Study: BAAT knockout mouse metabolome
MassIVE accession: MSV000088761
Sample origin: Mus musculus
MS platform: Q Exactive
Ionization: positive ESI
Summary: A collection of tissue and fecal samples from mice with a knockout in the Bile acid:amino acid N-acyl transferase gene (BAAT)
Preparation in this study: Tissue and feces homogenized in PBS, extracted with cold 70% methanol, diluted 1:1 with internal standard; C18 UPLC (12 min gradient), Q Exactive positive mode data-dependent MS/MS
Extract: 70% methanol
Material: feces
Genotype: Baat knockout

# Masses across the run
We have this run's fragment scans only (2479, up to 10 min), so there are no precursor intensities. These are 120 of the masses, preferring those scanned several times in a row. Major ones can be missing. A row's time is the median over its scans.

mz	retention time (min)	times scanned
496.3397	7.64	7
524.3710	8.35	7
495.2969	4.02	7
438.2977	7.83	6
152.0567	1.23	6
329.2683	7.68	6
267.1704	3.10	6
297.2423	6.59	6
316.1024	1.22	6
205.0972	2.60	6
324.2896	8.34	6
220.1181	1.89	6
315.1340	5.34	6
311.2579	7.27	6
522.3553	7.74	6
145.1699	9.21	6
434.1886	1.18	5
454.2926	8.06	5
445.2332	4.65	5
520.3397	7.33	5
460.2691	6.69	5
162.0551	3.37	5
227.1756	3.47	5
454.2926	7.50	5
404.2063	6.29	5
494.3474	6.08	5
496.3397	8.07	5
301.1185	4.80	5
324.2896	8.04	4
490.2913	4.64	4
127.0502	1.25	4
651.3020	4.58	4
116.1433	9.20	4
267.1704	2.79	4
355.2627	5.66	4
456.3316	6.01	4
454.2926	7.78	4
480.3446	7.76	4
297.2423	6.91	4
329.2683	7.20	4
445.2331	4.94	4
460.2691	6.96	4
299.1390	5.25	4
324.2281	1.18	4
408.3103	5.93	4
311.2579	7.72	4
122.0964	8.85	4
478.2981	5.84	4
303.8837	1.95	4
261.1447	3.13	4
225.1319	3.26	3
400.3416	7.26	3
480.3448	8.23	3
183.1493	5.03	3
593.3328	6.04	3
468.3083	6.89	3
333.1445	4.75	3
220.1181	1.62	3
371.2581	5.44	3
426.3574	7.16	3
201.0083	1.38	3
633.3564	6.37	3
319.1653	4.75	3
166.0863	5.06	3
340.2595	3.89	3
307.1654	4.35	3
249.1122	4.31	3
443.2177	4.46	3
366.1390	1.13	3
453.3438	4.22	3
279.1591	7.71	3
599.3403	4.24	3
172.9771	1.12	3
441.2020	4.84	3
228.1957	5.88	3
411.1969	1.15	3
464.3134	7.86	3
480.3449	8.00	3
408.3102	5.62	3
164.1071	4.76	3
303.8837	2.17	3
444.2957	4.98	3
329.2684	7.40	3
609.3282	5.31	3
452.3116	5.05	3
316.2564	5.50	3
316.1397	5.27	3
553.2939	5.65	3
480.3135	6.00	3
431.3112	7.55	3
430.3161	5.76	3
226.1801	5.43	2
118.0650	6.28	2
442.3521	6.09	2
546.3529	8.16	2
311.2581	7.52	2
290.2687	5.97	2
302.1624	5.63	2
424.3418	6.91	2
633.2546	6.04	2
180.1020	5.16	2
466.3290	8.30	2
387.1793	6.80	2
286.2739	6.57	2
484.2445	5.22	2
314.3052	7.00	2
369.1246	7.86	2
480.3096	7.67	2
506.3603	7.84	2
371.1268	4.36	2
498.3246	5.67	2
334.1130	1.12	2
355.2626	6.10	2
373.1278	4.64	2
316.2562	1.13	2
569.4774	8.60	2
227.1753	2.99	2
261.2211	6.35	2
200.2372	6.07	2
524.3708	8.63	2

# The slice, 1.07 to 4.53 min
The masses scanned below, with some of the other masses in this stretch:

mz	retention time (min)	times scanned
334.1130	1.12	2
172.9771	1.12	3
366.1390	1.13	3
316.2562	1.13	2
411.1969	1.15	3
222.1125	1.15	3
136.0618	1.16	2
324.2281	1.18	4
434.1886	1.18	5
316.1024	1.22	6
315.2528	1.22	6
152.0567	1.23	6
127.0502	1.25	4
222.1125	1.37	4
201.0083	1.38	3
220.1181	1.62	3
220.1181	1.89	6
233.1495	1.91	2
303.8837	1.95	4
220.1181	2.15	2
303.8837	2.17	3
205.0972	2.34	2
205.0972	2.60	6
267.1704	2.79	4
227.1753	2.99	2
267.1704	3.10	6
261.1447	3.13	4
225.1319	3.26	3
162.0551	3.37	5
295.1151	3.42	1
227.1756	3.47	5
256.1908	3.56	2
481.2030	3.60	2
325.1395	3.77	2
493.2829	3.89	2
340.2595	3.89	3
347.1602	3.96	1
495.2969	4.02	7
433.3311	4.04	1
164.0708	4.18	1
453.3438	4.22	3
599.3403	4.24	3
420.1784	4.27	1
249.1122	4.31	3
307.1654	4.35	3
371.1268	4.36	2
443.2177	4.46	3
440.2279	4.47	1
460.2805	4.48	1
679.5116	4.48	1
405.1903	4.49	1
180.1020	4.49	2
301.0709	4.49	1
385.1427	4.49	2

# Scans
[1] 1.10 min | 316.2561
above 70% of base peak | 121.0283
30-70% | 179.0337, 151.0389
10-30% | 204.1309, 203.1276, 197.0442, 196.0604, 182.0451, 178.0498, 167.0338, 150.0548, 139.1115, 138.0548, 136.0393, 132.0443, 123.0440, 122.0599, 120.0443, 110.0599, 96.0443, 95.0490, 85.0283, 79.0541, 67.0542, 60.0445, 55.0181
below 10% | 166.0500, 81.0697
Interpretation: Ion formula C18H35O4+; adduct and structure open. The selected precursor is its M+1 isotope peak.

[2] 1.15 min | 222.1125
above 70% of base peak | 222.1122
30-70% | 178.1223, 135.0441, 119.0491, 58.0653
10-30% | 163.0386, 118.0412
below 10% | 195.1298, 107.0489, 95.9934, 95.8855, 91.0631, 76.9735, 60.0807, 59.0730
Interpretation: Ion formula C12H16NO3+; adduct and structure open.
Peaks: 222.1122 = C12H16NO3+ (precursor) | 178.1223 = C11H16NO+ | 163.0386 = C9H7O3+ | 135.0441 = C8H7O2+ | 119.0491 = C8H7O+ | 118.0412 = C8H6O+• | 107.0489 = C7H7O+ | 60.0807 = C3H10N+ | 58.0653 = C3H8N+

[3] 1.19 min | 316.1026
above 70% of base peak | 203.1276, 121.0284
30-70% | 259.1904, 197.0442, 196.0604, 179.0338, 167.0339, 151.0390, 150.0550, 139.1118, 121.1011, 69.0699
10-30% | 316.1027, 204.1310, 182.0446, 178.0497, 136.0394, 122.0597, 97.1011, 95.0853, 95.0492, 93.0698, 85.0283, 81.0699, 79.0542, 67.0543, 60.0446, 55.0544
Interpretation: Ion formula C13H18NO8+; adduct and structure open.
Peaks: 316.1027 = C13H18NO8+ (precursor) | 197.0442 = C9H9O5+ | 196.0604 = C9H10NO4+ | 182.0446 = C8H8NO4+ | 179.0338 = C9H7O4+ | 178.0497 = C9H8NO3+ | 167.0339 = C8H7O4+ | 151.0390 = C8H7O3+ | 150.0550 = C8H8NO2+ | 139.1118 = C9H15O+ | 136.0394 = C7H6NO2+ | 122.0597 = C7H8NO+ | 121.1011 = C9H13+ | 121.0284 = C7H5O2+ | 97.1011 = C7H13+ | 95.0853 = C7H11+ | 95.0492 = C6H7O+ | 93.0698 = C7H9+ | 85.0283 = C4H5O2+ | 81.0699 = C6H9+ | 79.0542 = C6H7+ | 69.0699 = C5H9+ | 67.0543 = C5H7+ | 60.0446 = C2H6NO+ | 55.0544 = C4H7+
Structure candidates, most likely first: N-Acetyl-9-O-acetylneuraminic acid, CC(=O)NC1C(O)CC(O)(C(=O)O)OC1C(O)C(O)COC(C)=O as [M+H-2H2O]+, p=0.20 | 5-N-Acetyl-9-O-acetyl-2-deoxy-2,3-didehydro-neuraminic acid, CC(=O)NC1C(O)C=C(C(=O)O)OC1C(O)C(O)COC(C)=O as [M+H-H2O]+, p=0.13 | CC(=O)NC1C(O)CC2(OC(C)=O)OC1C(C(O)CO)OC2=O as [M+H-H2O]+, p=0.03 | none of these, p=0.64

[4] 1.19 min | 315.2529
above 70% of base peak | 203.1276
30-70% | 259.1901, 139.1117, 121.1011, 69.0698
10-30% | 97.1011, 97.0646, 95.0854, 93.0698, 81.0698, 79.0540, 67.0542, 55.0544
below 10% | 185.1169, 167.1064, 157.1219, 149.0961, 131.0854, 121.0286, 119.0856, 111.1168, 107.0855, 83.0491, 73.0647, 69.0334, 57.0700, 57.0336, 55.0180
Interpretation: [M+H]+, C18H34O4, C(=O)(CCCCCCCCC(=O)OCCCC)OCCCC, Dibutyl sebacate [level 2]. Compound class: Fatty Acyls.
Peaks: 259.1901 = C14H27O4+ | 203.1276 = C10H19O4+ | 185.1169 = C10H17O3+ | 167.1064 = C10H15O2+ | 157.1219 = C9H17O2+ | 149.0961 = C10H13O+ | 139.1117 = C9H15O+ | 131.0854 = C10H11+ | 121.1011 = C9H13+ | 119.0856 = C9H11+ | 111.1168 = C8H15+ | 107.0855 = C8H11+ | 97.1011 = C7H13+ | 97.0646 = C6H9O+ | 95.0854 = C7H11+ | 93.0698 = C7H9+ | 83.0491 = C5H7O+ | 81.0698 = C6H9+ | 79.0540 = C6H7+ | 73.0647 = C4H9O+ | 69.0698 = C5H9+ | 69.0334 = C4H5O+ | 67.0542 = C5H7+ | 57.0700 = C4H9+ | 57.0336 = C3H5O+ | 55.0544 = C4H7+ | 55.0180 = C3H3O+

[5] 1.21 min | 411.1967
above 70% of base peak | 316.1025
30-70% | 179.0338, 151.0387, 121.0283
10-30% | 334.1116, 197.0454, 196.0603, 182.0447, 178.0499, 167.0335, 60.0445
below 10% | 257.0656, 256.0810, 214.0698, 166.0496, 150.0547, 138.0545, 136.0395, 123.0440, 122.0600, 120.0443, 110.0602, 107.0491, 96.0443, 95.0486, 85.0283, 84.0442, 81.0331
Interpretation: Likely formula C16H27NO10 ([M+NH4]+, ion C16H31N2O10+). Class: Organooxygen compounds.
Peaks: 316.1025 = C13H18NO8+ | 196.0603 = C9H10NO4+ | 182.0447 = C8H8NO4+ | 179.0338 = C9H7O4+ | 178.0499 = C9H8NO3+ | 167.0335 = C8H7O4+ | 166.0496 = C8H8NO3+ | 151.0387 = C8H7O3+ | 150.0547 = C8H8NO2+ | 138.0545 = C7H8NO2+ | 136.0395 = C7H6NO2+ | 123.0440 = C7H7O2+ | 122.0600 = C7H8NO+ | 121.0283 = C7H5O2+ | 120.0443 = C7H6NO+ | 110.0602 = C6H8NO+ | 107.0491 = C7H7O+ | 96.0443 = C5H6NO+ | 95.0486 = C6H7O+ | 85.0283 = C4H5O2+ | 84.0442 = C4H6NO+ | 81.0331 = C5H5O+ | 60.0445 = C2H6NO+

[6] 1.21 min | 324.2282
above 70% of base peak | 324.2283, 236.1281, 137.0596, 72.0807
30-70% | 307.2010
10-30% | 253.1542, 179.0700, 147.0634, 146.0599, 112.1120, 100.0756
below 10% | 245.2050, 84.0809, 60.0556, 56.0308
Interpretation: Likely formula C17H29N3O3 ([M+H]+, ion C17H30N3O3+). Class: Phenols.
Peaks: 324.2283 = C17H30N3O3+ (precursor) | 307.2010 = C17H27N2O3+ | 253.1542 = C13H21N2O3+ | 236.1281 = C13H18NO3+ | 179.0700 = C10H11O3+ | 146.0599 = C9H8NO+ | 137.0596 = C8H9O2+ | 112.1120 = C7H14N+ | 100.0756 = C5H10NO+ | 84.0809 = C5H10N+ | 72.0807 = C4H10N+
Structure candidates for C17H29N3O3 [M+H]+, most likely first: COc1cc(CCC(=O)NCCCNCCCCN)ccc1O (in silico), p=0.19 | COc1cc(CCC(=O)NCCCCNCCCN)ccc1O (in silico), p=0.03 | none of these, p=0.78

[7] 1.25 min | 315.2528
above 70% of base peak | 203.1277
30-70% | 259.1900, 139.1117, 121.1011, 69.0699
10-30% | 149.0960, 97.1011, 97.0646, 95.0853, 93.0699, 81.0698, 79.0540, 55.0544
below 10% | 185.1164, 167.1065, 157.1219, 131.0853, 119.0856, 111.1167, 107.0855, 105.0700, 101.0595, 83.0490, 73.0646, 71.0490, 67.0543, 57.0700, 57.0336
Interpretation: C18H34O4, seen as [M+H]+. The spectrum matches Dibutyl sebacate, CCCCOC(=O)CCCCCCCCC(=O)OCCCC (MSI level 2). (Fatty Acyls).
Peaks: 259.1900 = C14H27O4+ | 203.1277 = C10H19O4+ | 185.1164 = C10H17O3+ | 167.1065 = C10H15O2+ | 157.1219 = C9H17O2+ | 149.0960 = C10H13O+ | 139.1117 = C9H15O+ | 131.0853 = C10H11+ | 121.1011 = C9H13+ | 119.0856 = C9H11+ | 111.1167 = C8H15+ | 107.0855 = C8H11+ | 105.0700 = C8H9+ | 101.0595 = C5H9O2+ | 97.1011 = C7H13+ | 97.0646 = C6H9O+ | 95.0853 = C7H11+ | 93.0699 = C7H9+ | 83.0490 = C5H7O+ | 81.0698 = C6H9+ | 79.0540 = C6H7+ | 73.0646 = C4H9O+ | 71.0490 = C4H7O+ | 69.0699 = C5H9+ | 67.0543 = C5H7+ | 57.0700 = C4H9+ | 57.0336 = C3H5O+ | 55.0544 = C4H7+

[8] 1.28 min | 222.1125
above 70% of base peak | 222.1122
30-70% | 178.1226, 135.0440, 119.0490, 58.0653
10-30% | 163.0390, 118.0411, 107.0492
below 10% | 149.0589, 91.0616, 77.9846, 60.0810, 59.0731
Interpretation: Ion formula C12H16NO3+; adduct and structure open.
Peaks: 222.1122 = C12H16NO3+ (precursor) | 178.1226 = C11H16NO+ | 163.0390 = C9H7O3+ | 149.0589 = C9H9O2+ | 135.0440 = C8H7O2+ | 119.0490 = C8H7O+ | 118.0411 = C8H6O+• | 107.0492 = C7H7O+ | 60.0810 = C3H10N+ | 58.0653 = C3H8N+

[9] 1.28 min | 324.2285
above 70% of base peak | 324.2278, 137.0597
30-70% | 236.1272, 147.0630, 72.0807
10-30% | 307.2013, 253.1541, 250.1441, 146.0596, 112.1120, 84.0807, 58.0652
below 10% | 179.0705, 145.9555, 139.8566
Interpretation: Likely formula C17H29N3O3 ([M+H]+, ion C17H30N3O3+). Class: Phenols.
Peaks: 324.2278 = C17H30N3O3+ (precursor) | 307.2013 = C17H27N2O3+ | 253.1541 = C13H21N2O3+ | 250.1441 = C14H20NO3+ | 236.1272 = C13H18NO3+ | 179.0705 = C10H11O3+ | 146.0596 = C9H8NO+ | 137.0597 = C8H9O2+ | 112.1120 = C7H14N+ | 84.0807 = C5H10N+ | 72.0807 = C4H10N+ | 58.0652 = C3H8N+
Structure candidates for C17H29N3O3 [M+H]+, most likely first: COc1cc(CCC(=O)NCCCCNCCCN)ccc1O (in silico), p=0.11 | COc1cc(CCC(=O)NCCCNCCCCN)ccc1O (in silico), p=0.09 | none of these, p=0.80

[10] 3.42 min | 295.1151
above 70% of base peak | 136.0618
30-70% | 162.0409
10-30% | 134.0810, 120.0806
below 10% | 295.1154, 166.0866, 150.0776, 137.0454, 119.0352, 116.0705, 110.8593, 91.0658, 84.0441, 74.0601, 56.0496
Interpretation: Likely formula C11H14N6O4 ([M+H]+, ion C11H15N6O4+).
Peaks: 295.1154 = C11H15N6O4+ (precursor) | 162.0409 = C6H4N5O+ | 150.0776 = C6H8N5+ | 136.0618 = C5H6N5+ | 134.0810 = C5H12NO3+ | 120.0806 = C8H10N+ | 119.0352 = C5H3N4+ | 56.0496 = C3H6N+
Structure candidates for C11H14N6O4 [M+H]+, most likely first: COC(=O)C(NC(=O)Nc1ncnc2nc[nH]c12)C(C)O (in silico), p=0.21 | none of these, p=0.79

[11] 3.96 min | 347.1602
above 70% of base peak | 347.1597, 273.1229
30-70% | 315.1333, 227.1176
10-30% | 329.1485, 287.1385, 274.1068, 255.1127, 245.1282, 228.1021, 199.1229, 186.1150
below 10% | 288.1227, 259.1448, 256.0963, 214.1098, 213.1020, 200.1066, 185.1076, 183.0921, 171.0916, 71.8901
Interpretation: Ion formula C18H23N2O5+; adduct and structure open.
Peaks: 347.1597 = C18H23N2O5+ (precursor) | 329.1485 = C18H21N2O4+ | 315.1333 = C17H19N2O4+ | 288.1227 = C16H18NO4+ | 287.1385 = C16H19N2O3+ | 274.1068 = C15H16NO4+ | 273.1229 = C15H17N2O3+ | 259.1448 = C15H19N2O2+ | 256.0963 = C15H14NO3+ | 255.1127 = C15H15N2O2+ | 245.1282 = C14H17N2O2+ | 228.1021 = C14H14NO2+ | 227.1176 = C14H15N2O+ | 213.1020 = C13H13N2O+ | 200.1066 = C13H14NO+ | 199.1229 = C13H15N2+ | 186.1150 = C12H14N2+• | 185.1076 = C12H13N2+

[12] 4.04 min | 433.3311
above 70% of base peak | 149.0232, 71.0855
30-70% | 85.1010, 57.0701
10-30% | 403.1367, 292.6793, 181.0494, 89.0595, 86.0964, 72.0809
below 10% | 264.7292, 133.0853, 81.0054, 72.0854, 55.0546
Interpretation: Fragments with one fitting formula: 89.0595 C4H9O2+, 86.0964 C5H12N+, 85.1010 C6H13+, 72.0809 C4H10N+, 71.0855 C5H11+, 57.0701 C4H9+, 55.0546 C4H7+.

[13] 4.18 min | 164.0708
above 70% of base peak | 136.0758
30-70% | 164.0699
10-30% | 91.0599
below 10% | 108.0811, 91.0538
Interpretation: Likely formula C9H9NO2 ([M+H]+, ion C9H10NO2+).
Peaks: 164.0699 = C9H10NO2+ (precursor) | 136.0758 = C8H10NO+ | 108.0811 = C7H10N+ | 91.0538 = C7H7+
Structure candidates for C9H9NO2 [M+H]+, most likely first: 1-methyl-6,7-dihydroindole-2,3-dione, CN1C(=O)C(=O)C2=C1CCC=C2, p=0.11 | 6-methyl-4H-1,2-benzoxazin-3-one, Cc1ccc2c(c1)CC(=O)NO2, p=0.03 | none of these, p=0.86

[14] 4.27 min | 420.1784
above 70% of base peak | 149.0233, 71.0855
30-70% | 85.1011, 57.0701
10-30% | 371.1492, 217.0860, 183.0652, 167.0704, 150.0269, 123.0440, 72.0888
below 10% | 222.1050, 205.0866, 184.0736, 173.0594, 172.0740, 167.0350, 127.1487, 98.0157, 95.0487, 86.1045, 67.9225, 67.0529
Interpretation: Tentative formulas, best first: C19H31ClNO7+, score 0.13. Fragments with one fitting formula: 167.0704 C9H11O3+, 123.0440 C7H7O2+, 95.0487 C6H7O+, 85.1011 C6H13+, 71.0855 C5H11+, 57.0701 C4H9+.

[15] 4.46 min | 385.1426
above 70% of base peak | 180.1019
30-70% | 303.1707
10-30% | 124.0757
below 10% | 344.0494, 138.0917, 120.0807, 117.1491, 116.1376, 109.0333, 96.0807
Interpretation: Tentative formulas, best first: C17H25N2O6S+, score 0.69. Top candidate: [M+H]+ of C17H24N2O6S. If C17H25N2O6S+: fragments: 303.1707 C17H23N2O3+, 180.1019 C10H14NO2+, 138.0917 C8H12NO+, 124.0757 C7H10NO+, 120.0807 C8H10N+, 96.0807 C6H10N+.

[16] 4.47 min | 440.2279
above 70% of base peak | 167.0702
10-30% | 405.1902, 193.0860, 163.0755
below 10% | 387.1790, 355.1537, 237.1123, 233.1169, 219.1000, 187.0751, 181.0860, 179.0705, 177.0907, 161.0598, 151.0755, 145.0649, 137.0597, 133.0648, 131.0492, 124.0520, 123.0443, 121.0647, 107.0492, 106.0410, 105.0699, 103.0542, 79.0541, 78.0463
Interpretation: Tentatively 5,5'-Dimethoxysecoisolariciresinol, COc1cc(CC(CO)C(CO)Cc2cc(OC)c(O)c(OC)c2)cc(OC)c1O (C22H30O8, [M+NH4]+). Class: Dibenzylbutane lignans.
Peaks: 405.1902 = C22H29O7+ | 387.1790 = C22H27O6+ | 355.1537 = C21H23O5+ | 193.0860 = C11H13O3+ | 167.0702 = C9H11O3+ | 163.0755 = C10H11O2+ | 161.0598 = C10H9O2+ | 133.0648 = C9H9O+ | 131.0492 = C9H7O+ | 123.0443 = C7H7O2+ | 107.0492 = C7H7O+ | 105.0699 = C8H9+ | 103.0542 = C8H7+
Structure candidates for C22H30O8 [M+NH4]+, most likely first: 5,5'-Dimethoxysecoisolariciresinol, COc1cc(CC(CO)C(CO)Cc2cc(OC)c(O)c(OC)c2)cc(OC)c1O, p=0.53 | none of these, p=0.47

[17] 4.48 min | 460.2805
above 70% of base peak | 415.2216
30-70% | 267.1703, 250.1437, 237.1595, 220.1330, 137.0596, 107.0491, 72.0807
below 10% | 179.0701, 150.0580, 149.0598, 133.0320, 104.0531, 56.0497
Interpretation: Best ion formula, uncertain: C25H38N3O5+. This ion alone may not settle the call.
Peaks: 415.2216 = C23H31N2O5+ | 267.1703 = C14H23N2O3+ | 250.1437 = C14H20NO3+ | 237.1595 = C13H21N2O2+ | 220.1330 = C13H18NO2+ | 179.0701 = C10H11O3+ | 149.0598 = C9H9O2+ | 137.0596 = C8H9O2+ | 107.0491 = C7H7O+ | 72.0807 = C4H10N+ | 56.0497 = C3H6N+

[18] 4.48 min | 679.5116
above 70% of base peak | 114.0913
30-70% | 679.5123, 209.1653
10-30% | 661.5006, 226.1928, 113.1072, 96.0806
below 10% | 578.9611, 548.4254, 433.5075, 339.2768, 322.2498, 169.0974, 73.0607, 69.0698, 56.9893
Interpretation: [M+H]+ of C36H66N6O6, probably O=C1CCCCCNC(=O)CCCCCNC(=O)CCCCCNC(=O)CCCCCNC(=O)CCCCCNC(=O)CCCCCN1. Class: Lactams.
Peaks: 679.5123 = C36H67N6O6+ (precursor) | 661.5006 = C36H65N6O5+ | 209.1653 = C12H21N2O+ | 169.0974 = C8H13N2O2+ | 114.0913 = C6H12NO+ | 113.1072 = C6H13N2+ | 96.0806 = C6H10N+ | 69.0698 = C5H9+
Structure candidates for C36H66N6O6 [M+H]+, most likely first: O=C1CCCCCNC(=O)CCCCCNC(=O)CCCCCNC(=O)CCCCCNC(=O)CCCCCNC(=O)CCCCCN1, p=0.72 | none of these, p=0.28

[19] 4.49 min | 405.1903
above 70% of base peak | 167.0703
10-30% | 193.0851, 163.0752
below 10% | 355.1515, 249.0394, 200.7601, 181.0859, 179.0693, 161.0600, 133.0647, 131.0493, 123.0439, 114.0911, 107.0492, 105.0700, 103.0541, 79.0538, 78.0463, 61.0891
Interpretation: Comes out with scan 16, and the two masses fit one molecule, C22H30O8, as [M+NH4]+ there and [M+H-H2O]+ here. That would make the ion C22H29O7+.
Peaks: 193.0851 = C11H13O3+ | 181.0859 = C10H13O3+ | 179.0693 = C10H11O3+ | 167.0703 = C9H11O3+ | 163.0752 = C10H11O2+ | 161.0600 = C10H9O2+ | 131.0493 = C9H7O+ | 123.0439 = C7H7O2+ | 107.0492 = C7H7O+ | 105.0700 = C8H9+ | 103.0541 = C8H7+ | 79.0538 = C6H7+

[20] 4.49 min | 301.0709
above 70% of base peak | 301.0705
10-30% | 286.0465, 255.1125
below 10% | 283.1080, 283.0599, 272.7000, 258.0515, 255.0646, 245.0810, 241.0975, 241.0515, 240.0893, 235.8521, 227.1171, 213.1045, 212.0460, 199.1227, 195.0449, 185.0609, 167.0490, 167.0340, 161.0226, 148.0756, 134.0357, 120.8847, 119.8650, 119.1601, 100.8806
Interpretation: Ion formula C16H13O6+; adduct and structure open.

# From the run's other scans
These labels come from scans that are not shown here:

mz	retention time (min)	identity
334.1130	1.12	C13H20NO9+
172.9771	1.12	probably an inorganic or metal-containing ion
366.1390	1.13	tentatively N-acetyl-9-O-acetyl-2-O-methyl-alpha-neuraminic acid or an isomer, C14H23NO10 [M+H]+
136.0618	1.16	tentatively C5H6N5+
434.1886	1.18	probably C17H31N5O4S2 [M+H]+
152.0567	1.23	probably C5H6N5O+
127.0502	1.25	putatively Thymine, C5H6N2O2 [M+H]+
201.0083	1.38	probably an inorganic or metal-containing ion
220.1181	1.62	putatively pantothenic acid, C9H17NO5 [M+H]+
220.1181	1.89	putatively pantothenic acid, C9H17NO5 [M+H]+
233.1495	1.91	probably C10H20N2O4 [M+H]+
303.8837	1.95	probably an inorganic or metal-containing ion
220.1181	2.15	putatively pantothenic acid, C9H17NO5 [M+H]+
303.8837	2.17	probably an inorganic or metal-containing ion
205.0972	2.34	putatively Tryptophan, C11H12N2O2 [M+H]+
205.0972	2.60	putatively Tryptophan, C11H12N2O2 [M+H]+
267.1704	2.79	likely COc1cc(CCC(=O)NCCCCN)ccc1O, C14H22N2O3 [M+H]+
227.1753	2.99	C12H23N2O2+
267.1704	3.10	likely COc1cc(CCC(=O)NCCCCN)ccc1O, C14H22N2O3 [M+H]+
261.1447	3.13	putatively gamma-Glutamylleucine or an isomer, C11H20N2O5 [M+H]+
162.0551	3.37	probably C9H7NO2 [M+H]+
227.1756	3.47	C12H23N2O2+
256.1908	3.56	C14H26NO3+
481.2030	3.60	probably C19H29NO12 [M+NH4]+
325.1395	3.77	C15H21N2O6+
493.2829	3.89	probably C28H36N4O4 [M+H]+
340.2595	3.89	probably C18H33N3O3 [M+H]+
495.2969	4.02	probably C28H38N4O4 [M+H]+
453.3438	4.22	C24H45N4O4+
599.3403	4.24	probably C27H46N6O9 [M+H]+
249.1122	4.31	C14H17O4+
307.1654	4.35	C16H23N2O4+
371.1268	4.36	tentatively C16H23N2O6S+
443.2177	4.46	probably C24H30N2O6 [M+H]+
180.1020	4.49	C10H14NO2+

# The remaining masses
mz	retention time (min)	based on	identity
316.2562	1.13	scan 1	perhaps an isotope peak of C18H35O4+
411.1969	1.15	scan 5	probably C16H27NO10 [M+NH4]+
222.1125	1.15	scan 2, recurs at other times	C12H16NO3+ (perhaps background, or a peak's tail)
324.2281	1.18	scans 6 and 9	probably C17H29N3O3 [M+H]+
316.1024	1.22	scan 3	C13H18NO8+
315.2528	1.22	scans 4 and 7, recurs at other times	putatively Dibutyl sebacate, C18H34O4 [M+H]+, usually a lab contaminant (perhaps background, or a peak's tail)
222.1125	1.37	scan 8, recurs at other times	C12H16NO3+ (perhaps background, or a peak's tail)
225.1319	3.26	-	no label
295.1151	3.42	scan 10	probably C11H14N6O4 [M+H]+
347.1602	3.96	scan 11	C18H23N2O5+
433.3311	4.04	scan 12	no label
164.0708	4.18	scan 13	probably C9H9NO2 [M+H]+
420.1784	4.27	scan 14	no label
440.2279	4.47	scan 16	tentatively 5,5'-Dimethoxysecoisolariciresinol, C22H30O8 [M+NH4]+
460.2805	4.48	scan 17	tentatively C25H38N3O5+
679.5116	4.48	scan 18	likely O=C1CCCCCNC(=O)CCCCCNC(=O)CCCCCNC(=O)CCCCCNC(=O)CCCCCNC(=O)CCCCCN1, C36H66N6O6 [M+H]+, usually a lab contaminant
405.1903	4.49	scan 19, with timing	probably [M+H-H2O]+ of the molecule that gives 440.2279 (tentatively 5,5'-Dimethoxysecoisolariciresinol)
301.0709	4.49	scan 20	probably C16H13O6+
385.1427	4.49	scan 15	no label

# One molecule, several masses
- At 4.47 min, 2 masses probably come from one molecule, tentatively 5,5'-Dimethoxysecoisolariciresinol (C22H30O8): 440.2279 [M+NH4]+ and 405.1903 [M+H-H2O]+.